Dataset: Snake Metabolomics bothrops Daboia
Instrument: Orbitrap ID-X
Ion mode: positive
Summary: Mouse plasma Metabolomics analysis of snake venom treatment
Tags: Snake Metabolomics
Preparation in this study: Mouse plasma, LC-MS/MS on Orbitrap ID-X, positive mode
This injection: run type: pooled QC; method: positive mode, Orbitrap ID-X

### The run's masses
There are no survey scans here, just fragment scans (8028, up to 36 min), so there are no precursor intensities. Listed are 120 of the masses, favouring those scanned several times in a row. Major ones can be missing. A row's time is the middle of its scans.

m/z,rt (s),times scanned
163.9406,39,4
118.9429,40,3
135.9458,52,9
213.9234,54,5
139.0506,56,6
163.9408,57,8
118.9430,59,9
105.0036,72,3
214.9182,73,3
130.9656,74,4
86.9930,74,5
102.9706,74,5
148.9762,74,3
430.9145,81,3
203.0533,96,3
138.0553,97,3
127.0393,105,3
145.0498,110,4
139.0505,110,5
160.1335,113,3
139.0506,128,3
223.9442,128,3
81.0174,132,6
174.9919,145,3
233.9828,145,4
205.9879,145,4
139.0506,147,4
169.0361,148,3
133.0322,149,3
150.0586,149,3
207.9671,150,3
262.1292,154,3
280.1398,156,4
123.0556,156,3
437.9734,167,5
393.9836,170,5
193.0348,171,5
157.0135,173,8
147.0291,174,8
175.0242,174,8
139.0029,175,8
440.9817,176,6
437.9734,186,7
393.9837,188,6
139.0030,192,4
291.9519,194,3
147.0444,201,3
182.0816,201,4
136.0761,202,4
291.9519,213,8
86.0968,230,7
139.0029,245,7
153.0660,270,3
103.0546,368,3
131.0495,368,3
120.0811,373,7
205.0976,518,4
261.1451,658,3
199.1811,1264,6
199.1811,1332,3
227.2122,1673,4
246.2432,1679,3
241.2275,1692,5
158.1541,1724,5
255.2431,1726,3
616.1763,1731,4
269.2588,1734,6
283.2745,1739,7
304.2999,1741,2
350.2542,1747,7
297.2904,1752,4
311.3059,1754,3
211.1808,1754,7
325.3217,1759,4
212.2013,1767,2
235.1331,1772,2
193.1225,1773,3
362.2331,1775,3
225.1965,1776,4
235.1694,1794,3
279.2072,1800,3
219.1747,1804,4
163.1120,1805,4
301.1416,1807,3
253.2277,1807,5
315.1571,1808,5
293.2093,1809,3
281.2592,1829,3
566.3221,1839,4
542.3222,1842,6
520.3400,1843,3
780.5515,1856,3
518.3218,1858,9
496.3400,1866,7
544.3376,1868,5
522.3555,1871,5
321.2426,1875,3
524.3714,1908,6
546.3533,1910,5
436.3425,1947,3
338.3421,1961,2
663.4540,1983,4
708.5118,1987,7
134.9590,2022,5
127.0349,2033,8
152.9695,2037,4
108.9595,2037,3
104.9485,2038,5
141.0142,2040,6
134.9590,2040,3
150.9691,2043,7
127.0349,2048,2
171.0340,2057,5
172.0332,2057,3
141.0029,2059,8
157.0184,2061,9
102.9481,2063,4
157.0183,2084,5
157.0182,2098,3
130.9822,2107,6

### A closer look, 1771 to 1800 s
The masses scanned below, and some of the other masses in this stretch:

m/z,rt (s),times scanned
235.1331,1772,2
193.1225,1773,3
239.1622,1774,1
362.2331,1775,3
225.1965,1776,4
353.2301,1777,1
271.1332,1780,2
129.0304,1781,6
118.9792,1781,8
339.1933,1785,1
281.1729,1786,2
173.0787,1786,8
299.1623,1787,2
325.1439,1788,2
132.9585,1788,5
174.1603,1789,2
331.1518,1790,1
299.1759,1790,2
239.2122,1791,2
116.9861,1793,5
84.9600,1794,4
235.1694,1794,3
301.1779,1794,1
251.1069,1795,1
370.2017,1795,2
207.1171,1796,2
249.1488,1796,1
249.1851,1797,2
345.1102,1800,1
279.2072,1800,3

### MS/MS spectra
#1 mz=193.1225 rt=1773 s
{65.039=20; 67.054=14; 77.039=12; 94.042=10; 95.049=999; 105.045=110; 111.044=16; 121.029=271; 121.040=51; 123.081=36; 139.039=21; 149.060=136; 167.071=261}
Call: Likely formula C12H16O2 ([M+H]+, ion C12H17O2+). Confidence 0.95.
Fragment ions:
  95.049 = C6H7O+ (C6H10O lost)
  121.029 = C7H5O2+ (C5H12 lost)
  149.060 = C9H9O2+ (C3H8 lost)

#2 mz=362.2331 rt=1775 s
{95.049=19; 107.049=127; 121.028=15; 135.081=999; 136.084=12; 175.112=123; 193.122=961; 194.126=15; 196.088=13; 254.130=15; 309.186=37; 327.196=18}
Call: C21H28O4, seen as [M+NH4]+. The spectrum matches Bisphenol A bis(2-hydroxypropyl) ether, CC(O)COc1ccc(C(C)(C)c2ccc(OCC(C)O)cc2)cc1 (MSI level 2).
Fragment ions:
  107.049 = C7H7O+
  135.081 = C9H11O+
  175.112 = C12H15O+ (C9H17NO3 lost)
  193.122 = C12H17O2+ (C9H15NO2 lost)
  309.186 = C21H25O2+ (2 H2O + NH3 lost)
  327.196 = C21H27O3+ (H2O + NH3 lost)

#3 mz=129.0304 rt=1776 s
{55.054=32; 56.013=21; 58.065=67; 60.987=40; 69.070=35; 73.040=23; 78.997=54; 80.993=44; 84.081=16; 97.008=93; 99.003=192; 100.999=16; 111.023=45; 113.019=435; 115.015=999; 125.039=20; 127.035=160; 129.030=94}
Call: Probably not a sample metabolite as such: magnesium adduct ion, MgC6H5N2+. Confidence 0.94.

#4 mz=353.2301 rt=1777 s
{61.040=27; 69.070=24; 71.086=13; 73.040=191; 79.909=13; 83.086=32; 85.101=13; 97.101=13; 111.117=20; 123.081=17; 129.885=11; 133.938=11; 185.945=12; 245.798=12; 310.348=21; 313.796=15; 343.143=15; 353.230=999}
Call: No formula scored well. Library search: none.

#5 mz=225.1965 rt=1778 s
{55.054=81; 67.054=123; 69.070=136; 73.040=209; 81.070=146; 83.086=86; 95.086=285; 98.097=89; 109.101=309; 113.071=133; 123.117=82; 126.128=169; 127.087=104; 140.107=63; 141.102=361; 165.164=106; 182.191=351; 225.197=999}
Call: Likely formula C13H24N2O ([M+H]+, ion C13H25N2O+). Confidence 0.94.
Fragment ions:
  55.054 = C4H7+ (C9H18N2O lost)
  67.054 = C5H7+ (C8H18N2O lost)
  69.070 = C5H9+ (C8H16N2O lost)
  73.040 = C2H5N2O+ (C11H20 lost)
  81.070 = C6H9+ (C7H16N2O lost)
  83.086 = C6H11+ (C7H14N2O lost)
  95.086 = C7H11+ (C6H14N2O lost)
  98.097 = C6H12N+ (C7H13NO lost)
  109.101 = C8H13+ (C5H12N2O lost)
  113.071 = C5H9N2O+ (C8H16 lost)
  123.117 = C9H15+ (C4H10N2O lost)
  126.128 = C8H16N+ (C5H9NO lost)
  127.087 = C6H11N2O+ (C7H14 lost)
  140.107 = C8H14NO+ (C5H11N lost)
  141.102 = C7H13N2O+ (C6H12 lost)
  165.164 = C12H21+ (CH4N2O lost)
  182.191 = C12H24N+ (HNCO lost)
  225.197 = precursor

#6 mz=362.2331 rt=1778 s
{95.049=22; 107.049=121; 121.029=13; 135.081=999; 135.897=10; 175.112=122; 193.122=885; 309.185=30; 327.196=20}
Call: [M+NH4]+, C21H28O4, CC(O)COc1ccc(C(C)(C)c2ccc(OCC(C)O)cc2)cc1, Bisphenol A bis(2-hydroxypropyl) ether [level 2].
Fragment ions:
  107.049 = C7H7O+
  135.081 = C9H11O+
  175.112 = C12H15O+ (C9H17NO3 lost)
  193.122 = C12H17O2+ (C9H15NO2 lost)
  309.185 = C21H25O2+ (2 H2O + NH3 lost)
  327.196 = C21H27O3+ (H2O + NH3 lost)

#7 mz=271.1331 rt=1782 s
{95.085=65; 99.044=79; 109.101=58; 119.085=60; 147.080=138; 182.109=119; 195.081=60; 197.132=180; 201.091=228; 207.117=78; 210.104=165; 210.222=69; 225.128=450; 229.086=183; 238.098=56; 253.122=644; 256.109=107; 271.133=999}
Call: Ion formula C17H19O3+; adduct and structure open. Confidence 0.99.
Fragment ions:
  95.085 = C7H11+ (C10H8O3 lost)
  99.044 = C5H7O2+ (C12H12O lost)
  109.101 = C8H13+ (C9H6O3 lost)
  119.085 = C9H11+ (C8H8O3 lost)
  147.080 = C10H11O+ (C7H8O2 lost)
  182.109 = C14H14+•
  195.081 = C14H11O+ (C3H8O2 lost)
  197.132 = C15H17+ (C2H2O3 lost)
  201.091 = C13H13O2+ (C4H6O lost)
  207.117 = C16H15+ (CH2O2 + H2O lost)
  210.104 = C15H14O+•
  225.128 = C16H17O+ (CH2O2 lost)
  229.086 = C14H13O3+ (C3H6 lost)
  253.122 = C17H17O2+ (H2O lost)
  256.109 = C16H16O3+•
  271.133 = precursor

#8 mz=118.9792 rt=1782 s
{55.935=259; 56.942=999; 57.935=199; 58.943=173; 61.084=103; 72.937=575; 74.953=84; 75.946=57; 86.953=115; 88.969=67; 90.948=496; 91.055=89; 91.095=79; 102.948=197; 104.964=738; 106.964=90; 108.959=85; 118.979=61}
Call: Likely inorganic or metal-containing ion. Confidence 0.80.

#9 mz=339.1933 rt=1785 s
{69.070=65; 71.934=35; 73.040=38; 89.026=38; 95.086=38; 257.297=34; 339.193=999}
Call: Best ion formula, uncertain: C20H28NaO3+. This scan alone may not settle the call.

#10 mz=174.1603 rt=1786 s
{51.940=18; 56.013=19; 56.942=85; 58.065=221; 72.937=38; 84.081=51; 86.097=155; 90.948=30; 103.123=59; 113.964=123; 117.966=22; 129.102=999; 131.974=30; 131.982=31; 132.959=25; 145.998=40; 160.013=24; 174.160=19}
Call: Ion formula C8H20N3O+; adduct and structure open. Confidence 0.98.
Fragment ions:
  58.065 = C3H8N+ (C5H12N2O lost)
  84.081 = C5H10N+ (C3H10N2O lost)
  86.097 = C5H12N+ (C3H8N2O lost)
  103.123 = C5H15N2+ (C3H5NO lost)
  129.102 = C6H13N2O+ (C2H7N lost)
  174.160 = precursor

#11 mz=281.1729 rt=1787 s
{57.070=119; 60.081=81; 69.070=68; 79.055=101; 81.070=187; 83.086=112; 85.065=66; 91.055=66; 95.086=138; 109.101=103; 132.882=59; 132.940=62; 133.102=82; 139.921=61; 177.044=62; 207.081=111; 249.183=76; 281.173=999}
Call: Best ion formula, uncertain: C14H26NaO4+. This scan alone may not settle the call. Confidence 0.84.
Candidates for C14H26O4 [M+Na]+, with the chance of each:
  Tetradecanedioic acid, O=C(O)CCCCCCCCCCCCC(=O)O, p=0.24
  none of these, p=0.76
Fragment ions:
  57.070 = C4H9+
  69.070 = C5H9+
  79.055 = C6H7+
  81.070 = C6H9+
  83.086 = C6H11+ (C8H15NaO4 lost)
  85.065 = C5H9O+ (C9H17NaO3 lost)
  91.055 = C7H7+
  95.086 = C7H11+ (C7H15NaO4 lost)
  109.101 = C8H13+ (C6H13NaO4 lost)
  133.102 = C10H13+
  281.173 = precursor

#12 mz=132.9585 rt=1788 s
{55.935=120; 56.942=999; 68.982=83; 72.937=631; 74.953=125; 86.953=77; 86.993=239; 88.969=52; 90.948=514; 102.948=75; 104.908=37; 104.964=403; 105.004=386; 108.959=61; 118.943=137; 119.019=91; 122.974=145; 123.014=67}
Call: Likely inorganic or metal-containing ion. Confidence 0.80.

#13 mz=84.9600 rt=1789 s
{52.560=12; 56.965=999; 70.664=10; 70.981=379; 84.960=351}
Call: Probably not a sample metabolite as such: calcium adduct ion, CaCHO2+. Confidence 0.93.

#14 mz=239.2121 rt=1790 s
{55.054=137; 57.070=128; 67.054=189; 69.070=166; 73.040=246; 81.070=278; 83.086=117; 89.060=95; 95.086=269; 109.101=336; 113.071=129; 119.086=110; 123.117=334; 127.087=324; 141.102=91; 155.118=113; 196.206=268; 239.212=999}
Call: Losses from the precursor: HNCO to 196.206. Candidate ion formulas, none certain: C14H27N2O+, score 0.61. The first would be C14H26N2O as [M+H]+. If C14H27N2O+: assigned ions: 196.206 C13H26N+, 155.118 C8H15N2O+, 141.102 C7H13N2O+, 127.087 C6H11N2O+, 123.117 C9H15+, 119.086 C9H11+, 113.071 C5H9N2O+, 109.101 C8H13+, 95.086 C7H11+, 83.086 C6H11+, 81.070 C6H9+, 73.040 C2H5N2O+, 69.070 C5H9+, 67.054 C5H7+, 57.070 C4H9+, 55.054 C4H7+. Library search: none.

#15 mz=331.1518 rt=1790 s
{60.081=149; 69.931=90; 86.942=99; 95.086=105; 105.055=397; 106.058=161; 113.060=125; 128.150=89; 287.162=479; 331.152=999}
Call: Best ion formula, uncertain: C17H24NaO5+. Confidence 0.51.
Fragment ions:
  95.086 = C7H11+
  105.055 = C4H9O3+
  113.060 = C6H9O2+
  287.162 = C16H24NaO3+ (CO2 lost)
  331.152 = precursor

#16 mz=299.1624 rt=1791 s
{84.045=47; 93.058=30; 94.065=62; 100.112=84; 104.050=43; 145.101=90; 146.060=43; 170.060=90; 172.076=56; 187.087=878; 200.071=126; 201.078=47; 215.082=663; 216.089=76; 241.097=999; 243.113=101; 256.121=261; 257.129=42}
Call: Ion formula C17H24NaO3+; adduct and structure open. Another ion of the same compound would help confirm this.

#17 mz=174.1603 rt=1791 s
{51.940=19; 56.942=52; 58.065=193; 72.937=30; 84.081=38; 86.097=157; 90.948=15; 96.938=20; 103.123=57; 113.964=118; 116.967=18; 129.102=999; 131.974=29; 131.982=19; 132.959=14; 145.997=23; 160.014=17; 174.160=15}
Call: Ion formula C8H20N3O+; adduct and structure open. Confidence 0.98.
Fragment ions:
  58.065 = C3H8N+ (C5H12N2O lost)
  86.097 = C5H12N+ (C3H8N2O lost)
  103.123 = C5H15N2+ (C3H5NO lost)
  129.102 = C6H13N2O+ (C2H7N lost)
  174.160 = precursor

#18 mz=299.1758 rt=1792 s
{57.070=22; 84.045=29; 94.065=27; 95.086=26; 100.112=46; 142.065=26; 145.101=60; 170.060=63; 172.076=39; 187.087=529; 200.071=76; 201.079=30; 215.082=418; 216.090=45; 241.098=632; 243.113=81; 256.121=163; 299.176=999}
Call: [M+H]+ of 6PPD-quinone (C18H22N2O2); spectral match. CC(C)CC(C)NC1=CC(=O)C(Nc2ccccc2)=CC1=O.
Fragment ions:
  57.070 = C4H9+
  84.045 = C4H6NO+
  94.065 = C6H8N+
  170.060 = C11H8NO+ (C7H15NO lost)
  172.076 = C11H10NO+ (C7H13NO lost)
  187.087 = C11H11N2O+ (C7H12O lost)
  200.071 = C12H10NO2+ (C6H13N lost)
  215.082 = C12H11N2O2+ (C6H12 lost)
  241.098 = C14H13N2O2+ (C4H10 lost)
  243.113 = C14H15N2O2+ (C4H8 lost)
  256.121 = C15H16N2O2+•
  299.176 = precursor

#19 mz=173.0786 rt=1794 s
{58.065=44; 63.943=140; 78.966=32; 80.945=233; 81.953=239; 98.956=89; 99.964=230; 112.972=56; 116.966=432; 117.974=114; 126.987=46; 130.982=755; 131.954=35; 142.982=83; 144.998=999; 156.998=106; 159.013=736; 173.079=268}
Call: Best ion formula, uncertain: C6H14NaO4+. Much of the strong signal is not assigned to this ion.

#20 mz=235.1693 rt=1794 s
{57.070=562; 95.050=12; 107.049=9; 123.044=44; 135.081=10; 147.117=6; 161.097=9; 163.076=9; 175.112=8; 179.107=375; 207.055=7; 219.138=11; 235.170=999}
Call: [M+H]+ of 3,5-Ditert-butyl-4-hydroxybenzaldehyde (C15H22O2); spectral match. CC(C)(C)c1cc(C=O)cc(C(C)(C)C)c1O Ambiguous: Petasol (C=C(C)C1CC2(C)C(=CC1=O)CCC(O)C2C) fits too.
Fragment ions:
  57.070 = C4H9+ (C11H14O2 lost)
  95.050 = C6H7O+ (C9H16O lost)
  123.044 = C7H7O2+ (C8H16 lost)
  163.076 = C10H11O2+ (C5H12 lost)
  179.107 = C11H15O2+ (C4H8 lost)
  219.138 = C14H19O2+ (CH4 lost)
  235.170 = precursor

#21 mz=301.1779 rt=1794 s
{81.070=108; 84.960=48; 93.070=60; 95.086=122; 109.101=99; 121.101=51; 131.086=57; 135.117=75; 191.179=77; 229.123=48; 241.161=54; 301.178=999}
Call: Best ion formula, uncertain: C17H26NaO3+. Confidence 0.61.
Candidates for C17H26O3 [M+Na]+, with the chance of each:
  11-Phenoxyundecanoic acid, O=C(O)CCCCCCCCCCOc1ccccc1, p=0.22
  4-decoxybenzoic acid, CCCCCCCCCCOc1ccc(C(=O)O)cc1, p=0.05
  none of these, p=0.73
Fragment ions:
  81.070 = C6H9+
  93.070 = C7H9+
  95.086 = C7H11+
  109.101 = C8H13+ (C9H13NaO3 lost)
  121.101 = C9H13+ (C8H13NaO3 lost)
  131.086 = C10H11+ (C7H15NaO3 lost)
  135.117 = C10H15+ (C7H11NaO3 lost)
  191.179 = C14H23+ (C3H3NaO3 lost)
  301.178 = precursor

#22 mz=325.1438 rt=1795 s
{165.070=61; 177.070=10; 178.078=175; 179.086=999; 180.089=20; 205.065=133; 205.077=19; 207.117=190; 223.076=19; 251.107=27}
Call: Likely formula C20H20O4 ([M+H]+, ion C20H21O4+). Confidence 0.96.
Fragment ions:
  165.070 = C13H9+ (C7H12O4 lost)
  178.078 = C14H10+•
  179.086 = C14H11+ (C6H10O4 lost)
  205.065 = C15H9O+ (C5H12O3 lost)
  207.117 = C16H15+ (C4H6O4 lost)

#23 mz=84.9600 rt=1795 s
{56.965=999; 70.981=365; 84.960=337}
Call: Probably not a sample metabolite as such: calcium adduct ion, CaCHO2+. Confidence 0.93.

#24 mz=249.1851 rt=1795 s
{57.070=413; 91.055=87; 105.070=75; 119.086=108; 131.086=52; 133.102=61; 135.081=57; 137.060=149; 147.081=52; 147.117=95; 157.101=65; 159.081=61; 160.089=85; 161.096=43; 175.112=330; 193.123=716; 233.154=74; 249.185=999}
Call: Ion formula C16H25O2+; adduct and structure open. Confidence 1.00.
Fragment ions:
  57.070 = C4H9+ (C12H16O2 lost)
  91.055 = C7H7+ (C9H18O2 lost)
  105.070 = C8H9+ (C8H16O2 lost)
  119.086 = C9H11+ (C7H14O2 lost)
  131.086 = C10H11+ (C6H14O2 lost)
  133.102 = C10H13+ (C6H12O2 lost)
  135.081 = C9H11O+ (C7H14O lost)
  137.060 = C8H9O2+ (C8H16 lost)
  147.081 = C10H11O+ (C6H14O lost)
  147.117 = C11H15+ (C5H10O2 lost)
  160.089 = C11H12O+•
  161.096 = C11H13O+ (C5H12O lost)
  175.112 = C12H15O+ (C4H10O lost)
  193.123 = C12H17O2+ (C4H8 lost)
  233.154 = C15H21O2+ (CH4 lost)
  249.185 = precursor

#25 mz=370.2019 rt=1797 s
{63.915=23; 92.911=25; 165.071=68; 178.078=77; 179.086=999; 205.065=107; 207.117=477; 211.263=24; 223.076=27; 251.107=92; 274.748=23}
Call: Ion formula C22H28NO4+; adduct and structure open. Confidence 0.92.
Fragment ions:
  165.071 = C13H9+
  179.086 = C14H11+ (C8H17NO4 lost)
  207.117 = C16H15+ (C6H13NO4 lost)
  251.107 = C17H15O2+ (C5H13NO2 lost)

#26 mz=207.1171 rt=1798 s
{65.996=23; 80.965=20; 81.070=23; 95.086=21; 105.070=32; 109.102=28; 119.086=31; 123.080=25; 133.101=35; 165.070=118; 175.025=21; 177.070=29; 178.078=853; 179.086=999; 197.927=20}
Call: Ion formula C16H15+; adduct and structure open. Confidence 0.99.
Fragment ions:
  165.070 = C13H9+ (C3H6 lost)
  178.078 = C14H10+•
  179.086 = C14H11+ (C2H4 lost)

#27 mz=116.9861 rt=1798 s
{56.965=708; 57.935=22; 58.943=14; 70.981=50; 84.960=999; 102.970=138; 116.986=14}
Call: Likely inorganic or metal-containing ion. Confidence 0.80.

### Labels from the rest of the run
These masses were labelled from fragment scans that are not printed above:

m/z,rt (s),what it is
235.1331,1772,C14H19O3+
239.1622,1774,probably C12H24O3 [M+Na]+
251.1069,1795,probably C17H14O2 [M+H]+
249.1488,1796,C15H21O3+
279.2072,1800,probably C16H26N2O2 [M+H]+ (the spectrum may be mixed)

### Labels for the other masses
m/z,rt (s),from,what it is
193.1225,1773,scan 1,probably C12H16O2 [M+H]+
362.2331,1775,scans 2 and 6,"putatively Bisphenol A bis(2-hydroxypropyl) ether, C21H28O4 [M+NH4]+"
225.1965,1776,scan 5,probably C13H24N2O [M+H]+
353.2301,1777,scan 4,unassigned
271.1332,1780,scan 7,C17H19O3+
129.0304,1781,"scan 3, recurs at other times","probably a magnesium adduct ion (perhaps background, or a peak's tail)"
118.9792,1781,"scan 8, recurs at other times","probably an inorganic or metal-containing ion (perhaps background, or a peak's tail)"
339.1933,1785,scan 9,tentatively C20H28NaO3+
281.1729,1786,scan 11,tentatively C14H26NaO4+
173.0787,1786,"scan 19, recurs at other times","tentatively C6H14NaO4+ (the spectrum may be mixed) (perhaps background, or a peak's tail)"
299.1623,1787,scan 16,probably C17H24NaO3+
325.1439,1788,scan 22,probably C20H20O4 [M+H]+
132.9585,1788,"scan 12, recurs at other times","probably an inorganic or metal-containing ion (perhaps background, or a peak's tail)"
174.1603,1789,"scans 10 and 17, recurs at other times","C8H20N3O+ (perhaps background, or a peak's tail)"
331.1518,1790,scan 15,tentatively C17H24NaO5+
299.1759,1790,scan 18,"putatively 6PPD-quinone, C18H22N2O2 [M+H]+, usually a lab contaminant"
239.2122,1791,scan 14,unassigned
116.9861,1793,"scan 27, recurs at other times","probably an inorganic or metal-containing ion (perhaps background, or a peak's tail)"
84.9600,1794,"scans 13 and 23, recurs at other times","probably a calcium adduct ion (perhaps background, or a peak's tail)"
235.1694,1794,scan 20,"putatively 3,5-Ditert-butyl-4-hydroxybenzaldehyde or an isomer, C15H22O2 [M+H]+, usually a lab contaminant"
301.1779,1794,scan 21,tentatively C17H26NaO3+
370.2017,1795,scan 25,C22H28NO4+
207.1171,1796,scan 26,C16H15+
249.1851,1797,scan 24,C16H25O2+
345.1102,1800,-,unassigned